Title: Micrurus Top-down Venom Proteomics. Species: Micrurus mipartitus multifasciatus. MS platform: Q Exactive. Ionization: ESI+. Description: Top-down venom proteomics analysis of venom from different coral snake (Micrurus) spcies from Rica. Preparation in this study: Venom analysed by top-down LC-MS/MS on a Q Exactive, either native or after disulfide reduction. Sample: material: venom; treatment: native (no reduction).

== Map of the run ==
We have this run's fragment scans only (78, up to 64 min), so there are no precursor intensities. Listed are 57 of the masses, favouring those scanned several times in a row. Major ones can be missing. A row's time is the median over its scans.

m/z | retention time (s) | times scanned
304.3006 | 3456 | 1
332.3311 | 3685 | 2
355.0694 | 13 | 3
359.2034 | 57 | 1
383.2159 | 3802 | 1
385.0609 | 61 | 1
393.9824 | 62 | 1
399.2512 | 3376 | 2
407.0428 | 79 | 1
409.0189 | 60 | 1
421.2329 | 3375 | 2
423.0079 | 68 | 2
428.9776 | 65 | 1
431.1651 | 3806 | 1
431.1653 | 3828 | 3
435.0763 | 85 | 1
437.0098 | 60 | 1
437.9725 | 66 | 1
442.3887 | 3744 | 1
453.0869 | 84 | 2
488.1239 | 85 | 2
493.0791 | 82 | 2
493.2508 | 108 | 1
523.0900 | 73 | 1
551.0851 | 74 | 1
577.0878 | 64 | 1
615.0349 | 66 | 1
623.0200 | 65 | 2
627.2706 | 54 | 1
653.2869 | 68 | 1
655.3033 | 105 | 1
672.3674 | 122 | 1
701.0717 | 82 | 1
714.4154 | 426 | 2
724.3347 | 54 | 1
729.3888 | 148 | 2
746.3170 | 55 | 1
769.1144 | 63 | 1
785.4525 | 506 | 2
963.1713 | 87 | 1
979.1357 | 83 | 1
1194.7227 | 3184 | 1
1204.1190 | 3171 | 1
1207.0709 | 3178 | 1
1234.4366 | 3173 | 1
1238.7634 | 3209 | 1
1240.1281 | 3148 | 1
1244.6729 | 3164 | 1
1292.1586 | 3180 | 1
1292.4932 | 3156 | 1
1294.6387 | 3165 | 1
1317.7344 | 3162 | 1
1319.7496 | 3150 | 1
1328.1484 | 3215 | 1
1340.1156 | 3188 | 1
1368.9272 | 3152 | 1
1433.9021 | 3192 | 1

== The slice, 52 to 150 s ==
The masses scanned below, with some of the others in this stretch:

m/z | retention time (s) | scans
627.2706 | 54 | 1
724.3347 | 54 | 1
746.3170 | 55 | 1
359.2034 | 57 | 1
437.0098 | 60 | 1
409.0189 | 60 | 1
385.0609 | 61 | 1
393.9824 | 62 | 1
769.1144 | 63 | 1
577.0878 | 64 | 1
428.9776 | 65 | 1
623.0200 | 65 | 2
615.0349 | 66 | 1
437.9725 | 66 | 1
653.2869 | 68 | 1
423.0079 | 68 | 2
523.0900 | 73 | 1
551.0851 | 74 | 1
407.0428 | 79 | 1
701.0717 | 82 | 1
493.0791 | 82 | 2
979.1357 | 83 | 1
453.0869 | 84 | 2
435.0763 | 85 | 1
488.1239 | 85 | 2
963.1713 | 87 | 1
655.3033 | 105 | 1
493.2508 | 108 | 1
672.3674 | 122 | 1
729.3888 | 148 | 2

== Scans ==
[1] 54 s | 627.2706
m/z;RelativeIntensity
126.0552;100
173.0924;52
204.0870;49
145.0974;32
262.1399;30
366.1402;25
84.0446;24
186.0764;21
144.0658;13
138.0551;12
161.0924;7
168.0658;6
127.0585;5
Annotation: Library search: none. Formula candidates: C24H43N4O15+ 0.18. Fragments with one fitting formula: 173.0924 C7H13N2O3+, 168.0658 C8H10NO3+, 161.0924 C6H13N2O3+, 145.0974 C6H13N2O2+, 144.0658 C6H10NO3+, 138.0551 C7H8NO2+, 126.0552 C6H8NO2+, 84.0446 C4H6NO+. Commonly read as 84.0446 (glutamate or glutamine fragment), though other structures fit.

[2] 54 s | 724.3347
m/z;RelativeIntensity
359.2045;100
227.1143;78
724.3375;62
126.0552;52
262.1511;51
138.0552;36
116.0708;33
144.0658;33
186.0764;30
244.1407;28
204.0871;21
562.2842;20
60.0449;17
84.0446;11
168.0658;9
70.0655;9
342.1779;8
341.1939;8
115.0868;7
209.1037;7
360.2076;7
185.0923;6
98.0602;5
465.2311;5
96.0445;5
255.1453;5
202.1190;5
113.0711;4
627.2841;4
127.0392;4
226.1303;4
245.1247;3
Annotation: Likely formula C28H49N7O15 ([M+H]+, ion C28H50N7O15+).
Assigned peaks:
  724.3375 = precursor
  562.2842 = C22H40N7O10+
  359.2045 = C14H27N6O5+
  342.1779 = C14H24N5O5+
  341.1939 = C14H25N6O4+
  262.1511 = C9H20N5O4+
  255.1453 = C11H19N4O3+
  244.1407 = C9H18N5O3+
  227.1143 = C9H15N4O3+
  209.1037 = C9H13N4O2+
  204.0871 = C8H14NO5+
  202.1190 = C8H16N3O3+
  186.0764 = C8H12NO4+
  185.0923 = C8H13N2O3+
  168.0658 = C8H10NO3+
  144.0658 = C6H10NO3+
  138.0552 = C7H8NO2+
  126.0552 = C6H8NO2+
  116.0708 = C5H10NO2+
  115.0868 = C5H11N2O+
  113.0711 = C5H9N2O+
  98.0602 = C5H8NO+
  96.0445 = C5H6NO+
  84.0446 = C4H6NO+
  70.0655 = C4H8N+
  60.0449 = C2H6NO+

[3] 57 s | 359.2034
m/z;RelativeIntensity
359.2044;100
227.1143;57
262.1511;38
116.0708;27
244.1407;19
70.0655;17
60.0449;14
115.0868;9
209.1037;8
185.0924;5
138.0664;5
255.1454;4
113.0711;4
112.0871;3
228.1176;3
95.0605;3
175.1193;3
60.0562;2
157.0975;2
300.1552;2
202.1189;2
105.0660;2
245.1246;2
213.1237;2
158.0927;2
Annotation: Likely formula C14H26N6O5 ([M+H]+, ion C14H27N6O5+). Class: Polypeptides.
Possible structures for C14H26N6O5 [M+H]+ (probability):
  48% Ser-Arg-Pro, NC(N)=NCCCC(NC(=O)C(N)CO)C(=O)N1CCCC1C(=O)O
  52% none of these
Assigned peaks:
  359.2044 = precursor
  300.1552 = C13H22N3O5+ loss of CH5N3
  262.1511 = C9H20N5O4+ loss of C5H7NO
  255.1454 = C11H19N4O3+
  244.1407 = C9H18N5O3+
  227.1143 = C9H15N4O3+
  209.1037 = C9H13N4O2+
  185.0924 = C8H13N2O3+
  175.1193 = C6H15N4O2+
  157.0975 = C7H13N2O2+
  138.0664 = C6H8N3O+
  116.0708 = C5H10NO2+
  115.0868 = C5H11N2O+
  113.0711 = C5H9N2O+
  112.0871 = C5H10N3+
  95.0605 = C5H7N2+
  70.0655 = C4H8N+
  60.0449 = C2H6NO+

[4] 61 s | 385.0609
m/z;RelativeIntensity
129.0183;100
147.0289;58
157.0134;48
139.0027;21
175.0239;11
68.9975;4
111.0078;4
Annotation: Ion formula C12H17O14+; adduct and structure open. Class: Carboxylic acids and derivatives.
Assigned peaks:
  175.0239 = C6H7O6+
  157.0134 = C6H5O5+
  147.0289 = C5H7O5+
  129.0183 = C5H5O4+
  111.0078 = C5H3O3+
  68.9975 = C3HO2+

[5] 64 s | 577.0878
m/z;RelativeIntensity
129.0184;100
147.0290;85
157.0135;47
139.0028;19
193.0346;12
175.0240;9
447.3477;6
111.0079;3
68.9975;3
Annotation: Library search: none. No formula scored well. Fragments with one fitting formula: 157.0135 C6H5O5+, 147.0290 C5H7O5+, 129.0184 C5H5O4+.

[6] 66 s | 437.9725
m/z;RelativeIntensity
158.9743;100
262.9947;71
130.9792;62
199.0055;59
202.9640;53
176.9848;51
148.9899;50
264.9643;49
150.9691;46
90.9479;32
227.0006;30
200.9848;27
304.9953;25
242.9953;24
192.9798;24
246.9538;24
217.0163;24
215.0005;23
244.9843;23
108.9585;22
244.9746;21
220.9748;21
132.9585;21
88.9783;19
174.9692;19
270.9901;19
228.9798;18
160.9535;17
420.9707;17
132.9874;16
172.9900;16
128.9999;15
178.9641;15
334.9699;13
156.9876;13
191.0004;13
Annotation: Reads as inorganic or metal-containing ion.

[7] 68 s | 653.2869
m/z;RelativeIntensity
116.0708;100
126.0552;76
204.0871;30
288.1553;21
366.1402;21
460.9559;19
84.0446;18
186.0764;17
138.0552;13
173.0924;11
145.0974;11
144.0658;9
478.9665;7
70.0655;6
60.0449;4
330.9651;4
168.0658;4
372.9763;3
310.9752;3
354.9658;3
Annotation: Likely formula C26H44N4O15 ([M+H]+, ion C26H45N4O15+). Class: Polypeptides.
Possible structures for C26H44N4O15 [M+H]+ (probability):
  18% CC(=O)NC1C(OC(C)C(N)C(=O)NC(C)C(=O)N2CCCC2C(=O)O)OC(CO)C(O)C1OC1OC(CO)C(O)C(O)C1O (in silico)
  82% none of these
Assigned peaks:
  366.1402 = C14H24NO10+
  330.9651 = C4H3N4O14+
  288.1553 = C12H22N3O5+
  204.0871 = C8H14NO5+
  186.0764 = C8H12NO4+
  173.0924 = C7H13N2O3+
  145.0974 = C6H13N2O2+
  144.0658 = C6H10NO3+
  138.0552 = C7H8NO2+
  126.0552 = C6H8NO2+
  116.0708 = C5H10NO2+
  84.0446 = C4H6NO+
  70.0655 = C4H8N+
  60.0449 = C2H6NO+

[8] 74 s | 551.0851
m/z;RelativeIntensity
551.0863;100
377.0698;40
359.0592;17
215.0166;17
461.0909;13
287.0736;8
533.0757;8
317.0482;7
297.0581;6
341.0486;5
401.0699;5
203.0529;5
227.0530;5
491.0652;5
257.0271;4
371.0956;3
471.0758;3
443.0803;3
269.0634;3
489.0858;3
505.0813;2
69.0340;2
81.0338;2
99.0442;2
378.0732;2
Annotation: Ion formula probably C18H24NaO18+.
Assigned peaks:
  551.0863 = precursor
  533.0757 = C18H22NaO17+ loss of H2O
  505.0813 = C17H22NaO16+ loss of CH2O2
  491.0652 = C16H20NaO16+ loss of C2H4O2
  489.0858 = C17H22NaO15+ loss of CH2O3
  471.0758 = C17H20NaO14+ loss of CH4O4
  461.0909 = C16H22NaO14+ loss of C2H2O4
  443.0803 = C16H20NaO13+
  401.0699 = C14H18NaO12+
  377.0698 = C12H18NaO12+
  371.0956 = C14H20NaO10+
  359.0592 = C12H16NaO11+
  341.0486 = C12H14NaO10+
  317.0482 = C10H14NaO10+
  297.0581 = C11H14NaO8+
  287.0736 = C10H16NaO8+
  269.0634 = C10H14NaO7+
  257.0271 = C8H10NaO8+
  227.0530 = C8H12NaO6+
  215.0166 = C6H8NaO7+
  203.0529 = C6H12NaO6+
  99.0442 = C5H7O2+
  81.0338 = C5H5O+
  69.0340 = C4H5O+

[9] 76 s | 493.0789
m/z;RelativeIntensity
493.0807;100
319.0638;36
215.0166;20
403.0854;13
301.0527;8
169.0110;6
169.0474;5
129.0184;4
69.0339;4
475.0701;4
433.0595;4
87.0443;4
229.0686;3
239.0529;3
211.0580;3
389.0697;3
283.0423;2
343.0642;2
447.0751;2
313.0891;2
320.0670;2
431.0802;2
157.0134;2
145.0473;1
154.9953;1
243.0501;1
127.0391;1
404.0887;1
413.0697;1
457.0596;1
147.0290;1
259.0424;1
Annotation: Likely formula C16H22O16 ([M+Na]+, ion C16H22NaO16+). Class: Carboxylic acids and derivatives.
Possible structures for C16H22O16 [M+Na]+ (probability):
  18% O=C(O)CC(O)(CC(=O)OCC(O)C(O)COC(=O)CC(O)(CC(=O)O)C(=O)O)C(=O)O (in silico)
  3% O=C(O)CC(O)(CC(=O)OCC(O)C(CO)OC(=O)CC(O)(CC(=O)O)C(=O)O)C(=O)O (in silico)
  79% none of these
Assigned peaks:
  493.0807 = precursor
  475.0701 = C16H20NaO15+ loss of H2O
  447.0751 = C15H20NaO14+ loss of CH2O2
  433.0595 = C14H18NaO14+ loss of C2H4O2
  431.0802 = C15H20NaO13+ loss of CH2O3
  403.0854 = C14H20NaO12+ loss of C2H2O4
  389.0697 = C13H18NaO12+
  343.0642 = C12H16NaO10+
  319.0638 = C10H16NaO10+
  313.0891 = C12H18NaO8+
  301.0527 = C10H14NaO9+
  283.0423 = C10H12NaO8+
  239.0529 = C9H12NaO6+
  229.0686 = C8H14NaO6+
  215.0166 = C6H8NaO7+
  211.0580 = C8H12NaO5+
  169.0474 = C6H10NaO4+
  169.0110 = C5H6NaO5+
  157.0134 = C6H5O5+
  129.0184 = C5H5O4+
  87.0443 = C4H7O2+
  69.0339 = C4H5O+

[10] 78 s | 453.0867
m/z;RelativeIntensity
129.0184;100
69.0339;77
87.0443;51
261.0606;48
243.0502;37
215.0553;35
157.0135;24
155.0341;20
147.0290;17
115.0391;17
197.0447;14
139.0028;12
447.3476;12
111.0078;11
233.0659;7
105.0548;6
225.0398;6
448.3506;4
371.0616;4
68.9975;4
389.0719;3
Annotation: Ion formula probably C16H21O15+.
Assigned peaks:
  261.0606 = C10H13O8+
  243.0502 = C10H11O7+
  233.0659 = C9H13O7+
  225.0398 = C10H9O6+
  215.0553 = C9H11O6+
  197.0447 = C9H9O5+
  157.0135 = C6H5O5+
  155.0341 = C7H7O4+
  147.0290 = C5H7O5+
  129.0184 = C5H5O4+
  115.0391 = C5H7O3+
  111.0078 = C5H3O3+
  105.0548 = C4H9O3+
  87.0443 = C4H7O2+
  69.0339 = C4H5O+

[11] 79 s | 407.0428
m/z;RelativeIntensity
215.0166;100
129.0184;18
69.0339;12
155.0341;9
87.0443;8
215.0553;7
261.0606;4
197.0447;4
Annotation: Level 4: C18H15O9S+.
Assigned peaks:
  215.0166 = C12H7O2S+
  155.0341 = C7H7O4+
  129.0184 = C5H5O4+
  87.0443 = C4H7O2+
  69.0339 = C4H5O+

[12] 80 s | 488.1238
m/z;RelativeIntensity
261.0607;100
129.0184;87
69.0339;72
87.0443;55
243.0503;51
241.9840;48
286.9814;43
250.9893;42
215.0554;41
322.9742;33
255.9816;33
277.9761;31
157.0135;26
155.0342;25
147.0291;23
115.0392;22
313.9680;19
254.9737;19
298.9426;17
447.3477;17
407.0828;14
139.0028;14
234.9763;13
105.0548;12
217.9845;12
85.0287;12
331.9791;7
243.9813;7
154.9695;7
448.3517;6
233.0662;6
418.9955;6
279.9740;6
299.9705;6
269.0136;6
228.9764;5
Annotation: Comes out with scan 9, and together they fit one molecule, C16H22O16, as [M+Na]+ there and [M+NH4]+ here. That would make the ion C16H26NO16+.
Assigned peaks:
  407.0828 = C15H19O13+
  269.0136 = C7H9O11+
  261.0607 = C10H13O8+
  243.0503 = C10H11O7+
  233.0662 = C9H13O7+
  215.0554 = C9H11O6+
  157.0135 = C6H5O5+
  155.0342 = C7H7O4+
  147.0291 = C5H7O5+
  129.0184 = C5H5O4+
  115.0392 = C5H7O3+
  105.0548 = C4H9O3+
  87.0443 = C4H7O2+
  85.0287 = C4H5O2+
  69.0339 = C4H5O+

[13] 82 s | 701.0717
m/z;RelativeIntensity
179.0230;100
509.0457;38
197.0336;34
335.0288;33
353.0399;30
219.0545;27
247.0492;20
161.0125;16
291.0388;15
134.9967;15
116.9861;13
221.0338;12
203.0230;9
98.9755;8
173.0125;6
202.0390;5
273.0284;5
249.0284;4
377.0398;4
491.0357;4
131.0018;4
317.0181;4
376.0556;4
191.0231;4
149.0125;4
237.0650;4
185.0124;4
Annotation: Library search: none. Formula candidates: C25H27NaO20P+ 0.13.

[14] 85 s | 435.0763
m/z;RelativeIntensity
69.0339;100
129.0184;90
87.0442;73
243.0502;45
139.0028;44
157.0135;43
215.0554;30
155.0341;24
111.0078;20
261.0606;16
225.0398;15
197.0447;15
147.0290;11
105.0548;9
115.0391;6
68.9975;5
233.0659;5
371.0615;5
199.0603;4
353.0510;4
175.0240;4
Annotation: Ion formula probably C16H19O14+. Class: Carboxylic acids and derivatives.
Assigned peaks:
  371.0615 = C15H15O11+ loss of CH2O2 + H2O
  261.0606 = C10H13O8+
  243.0502 = C10H11O7+
  233.0659 = C9H13O7+
  225.0398 = C10H9O6+
  215.0554 = C9H11O6+
  199.0603 = C9H11O5+
  197.0447 = C9H9O5+
  157.0135 = C6H5O5+
  155.0341 = C7H7O4+
  147.0290 = C5H7O5+
  129.0184 = C5H5O4+
  115.0391 = C5H7O3+
  111.0078 = C5H3O3+
  105.0548 = C4H9O3+
  87.0442 = C4H7O2+
  69.0339 = C4H5O+
  68.9975 = C3HO2+

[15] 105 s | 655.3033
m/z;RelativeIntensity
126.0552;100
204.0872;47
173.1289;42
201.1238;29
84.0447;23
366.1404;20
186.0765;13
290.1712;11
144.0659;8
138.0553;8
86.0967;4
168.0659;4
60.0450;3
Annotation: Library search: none. No formula scored well. Fragments with one fitting formula: 173.1289 C8H17N2O2+, 144.0659 C6H10NO3+, 138.0553 C7H8NO2+, 126.0552 C6H8NO2+, 84.0447 C4H6NO+. Commonly read as 84.0447 (glutamate or glutamine fragment), though other structures fit.

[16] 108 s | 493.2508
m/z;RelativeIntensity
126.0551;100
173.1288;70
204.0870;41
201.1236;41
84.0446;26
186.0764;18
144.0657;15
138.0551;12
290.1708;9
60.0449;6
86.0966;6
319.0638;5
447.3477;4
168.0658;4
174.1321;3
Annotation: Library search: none. No formula scored well. Fragments with one fitting formula: 173.1288 C8H17N2O2+, 144.0657 C6H10NO3+, 138.0551 C7H8NO2+, 126.0551 C6H8NO2+, 86.0966 C5H12N+, 84.0446 C4H6NO+, 60.0449 C2H6NO+. Commonly read as 84.0446 (glutamate or glutamine fragment), though other structures fit.

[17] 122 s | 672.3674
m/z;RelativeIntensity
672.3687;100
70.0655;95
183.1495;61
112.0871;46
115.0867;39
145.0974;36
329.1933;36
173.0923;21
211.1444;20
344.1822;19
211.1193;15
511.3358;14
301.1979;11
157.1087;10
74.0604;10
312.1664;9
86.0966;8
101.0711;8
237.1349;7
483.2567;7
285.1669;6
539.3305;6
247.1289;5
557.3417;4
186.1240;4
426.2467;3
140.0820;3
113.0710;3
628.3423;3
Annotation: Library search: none. Formula candidates: C28H50N9O10+ 0.13. Fragments with one fitting formula: 173.0923 C7H13N2O3+, 157.1087 C6H13N4O+, 145.0974 C6H13N2O2+, 115.0867 C5H11N2O+, 112.0871 C5H10N3+, 101.0711 C4H9N2O+, 86.0966 C5H12N+, 74.0604 C3H8NO+, 70.0655 C4H8N+. Commonly read as 70.0655 (proline immonium), though other structures fit.

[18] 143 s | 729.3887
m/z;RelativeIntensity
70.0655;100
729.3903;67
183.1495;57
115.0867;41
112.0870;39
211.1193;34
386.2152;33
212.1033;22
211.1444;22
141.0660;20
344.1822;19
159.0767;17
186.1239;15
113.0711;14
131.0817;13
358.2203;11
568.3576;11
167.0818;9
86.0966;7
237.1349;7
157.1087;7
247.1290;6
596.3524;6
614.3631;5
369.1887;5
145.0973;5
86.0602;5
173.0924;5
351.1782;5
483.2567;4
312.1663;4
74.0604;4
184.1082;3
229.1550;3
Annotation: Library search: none. No formula scored well. Fragments with one fitting formula: 173.0924 C7H13N2O3+, 167.0818 C8H11N2O2+, 159.0767 C6H11N2O3+, 157.1087 C6H13N4O+, 145.0973 C6H13N2O2+, 141.0660 C6H9N2O2+, 131.0817 C5H11N2O2+, 115.0867 C5H11N2O+, 113.0711 C5H9N2O+, 112.0870 C5H10N3+, 86.0966 C5H12N+, 86.0602 C4H8NO+, 70.0655 C4H8N+. Commonly read as 70.0655 (proline immonium), though other structures fit.

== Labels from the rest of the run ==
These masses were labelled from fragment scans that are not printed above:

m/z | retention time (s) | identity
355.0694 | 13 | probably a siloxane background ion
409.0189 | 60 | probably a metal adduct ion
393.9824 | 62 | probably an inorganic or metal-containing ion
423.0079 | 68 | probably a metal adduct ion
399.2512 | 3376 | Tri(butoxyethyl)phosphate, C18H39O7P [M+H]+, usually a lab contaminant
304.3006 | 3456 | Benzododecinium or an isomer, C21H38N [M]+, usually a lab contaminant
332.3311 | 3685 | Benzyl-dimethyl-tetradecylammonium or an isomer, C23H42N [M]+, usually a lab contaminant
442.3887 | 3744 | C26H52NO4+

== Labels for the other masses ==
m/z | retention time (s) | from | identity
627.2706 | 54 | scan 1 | no label
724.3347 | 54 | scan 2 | probably C28H49N7O15 [M+H]+
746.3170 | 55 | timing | probably [M+Na]+ of the molecule that gives 724.3347 (C28H49N7O15)
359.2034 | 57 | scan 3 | probably C14H26N6O5 [M+H]+
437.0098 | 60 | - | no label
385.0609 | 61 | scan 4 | C12H17O14+
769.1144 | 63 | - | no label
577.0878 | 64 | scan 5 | no label
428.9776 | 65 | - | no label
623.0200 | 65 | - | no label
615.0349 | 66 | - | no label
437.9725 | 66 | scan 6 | probably an inorganic or metal-containing ion
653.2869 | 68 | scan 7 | probably C26H44N4O15 [M+H]+
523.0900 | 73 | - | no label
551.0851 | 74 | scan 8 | tentatively C18H24NaO18+
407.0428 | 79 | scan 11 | C18H15O9S+
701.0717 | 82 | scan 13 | no label
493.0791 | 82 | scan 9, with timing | probably [M+Na]+ of the molecule that gives 488.1239 (C16H22O16)
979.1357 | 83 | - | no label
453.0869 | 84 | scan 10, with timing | probably [M+H-H2O]+ of the molecule that gives 488.1239 (C16H22O16)
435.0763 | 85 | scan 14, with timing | probably [M+H-2H2O]+ of the molecule that gives 488.1239 (C16H22O16)
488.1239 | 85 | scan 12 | probably C16H22O16 [M+NH4]+
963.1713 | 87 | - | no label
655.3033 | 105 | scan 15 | no label
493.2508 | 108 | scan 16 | no label
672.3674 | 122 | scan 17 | no label
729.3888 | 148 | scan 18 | no label
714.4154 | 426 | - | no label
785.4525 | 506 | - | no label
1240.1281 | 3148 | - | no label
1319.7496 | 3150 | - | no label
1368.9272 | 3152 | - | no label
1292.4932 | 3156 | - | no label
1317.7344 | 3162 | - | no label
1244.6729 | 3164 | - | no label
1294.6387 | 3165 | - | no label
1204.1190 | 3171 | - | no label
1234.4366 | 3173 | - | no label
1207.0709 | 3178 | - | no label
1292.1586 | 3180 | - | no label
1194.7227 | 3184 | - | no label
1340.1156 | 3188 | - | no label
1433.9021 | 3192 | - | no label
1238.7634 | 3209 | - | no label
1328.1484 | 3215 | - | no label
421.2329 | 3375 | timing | probably [M+Na]+ of the molecule that gives 399.2512 (Tri(butoxyethyl)phosphate), usually a lab contaminant
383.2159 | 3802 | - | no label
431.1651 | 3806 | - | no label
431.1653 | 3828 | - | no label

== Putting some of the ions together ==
- At 54 s, 2 masses probably come from one molecule, C28H49N7O15: 724.3347 [M+H]+ and 746.3170 [M+Na]+.
- At 85 s, 4 masses probably come from one molecule, C16H22O16: 488.1239 [M+NH4]+, 493.0791 [M+Na]+, 453.0869 [M+H-H2O]+ and 435.0763 [M+H-2H2O]+.
- At 3376 s, 2 masses probably come from one molecule, Tri(butoxyethyl)phosphate (C18H39O7P), usually a lab contaminant: 399.2512 [M+H]+ and 421.2329 [M+Na]+.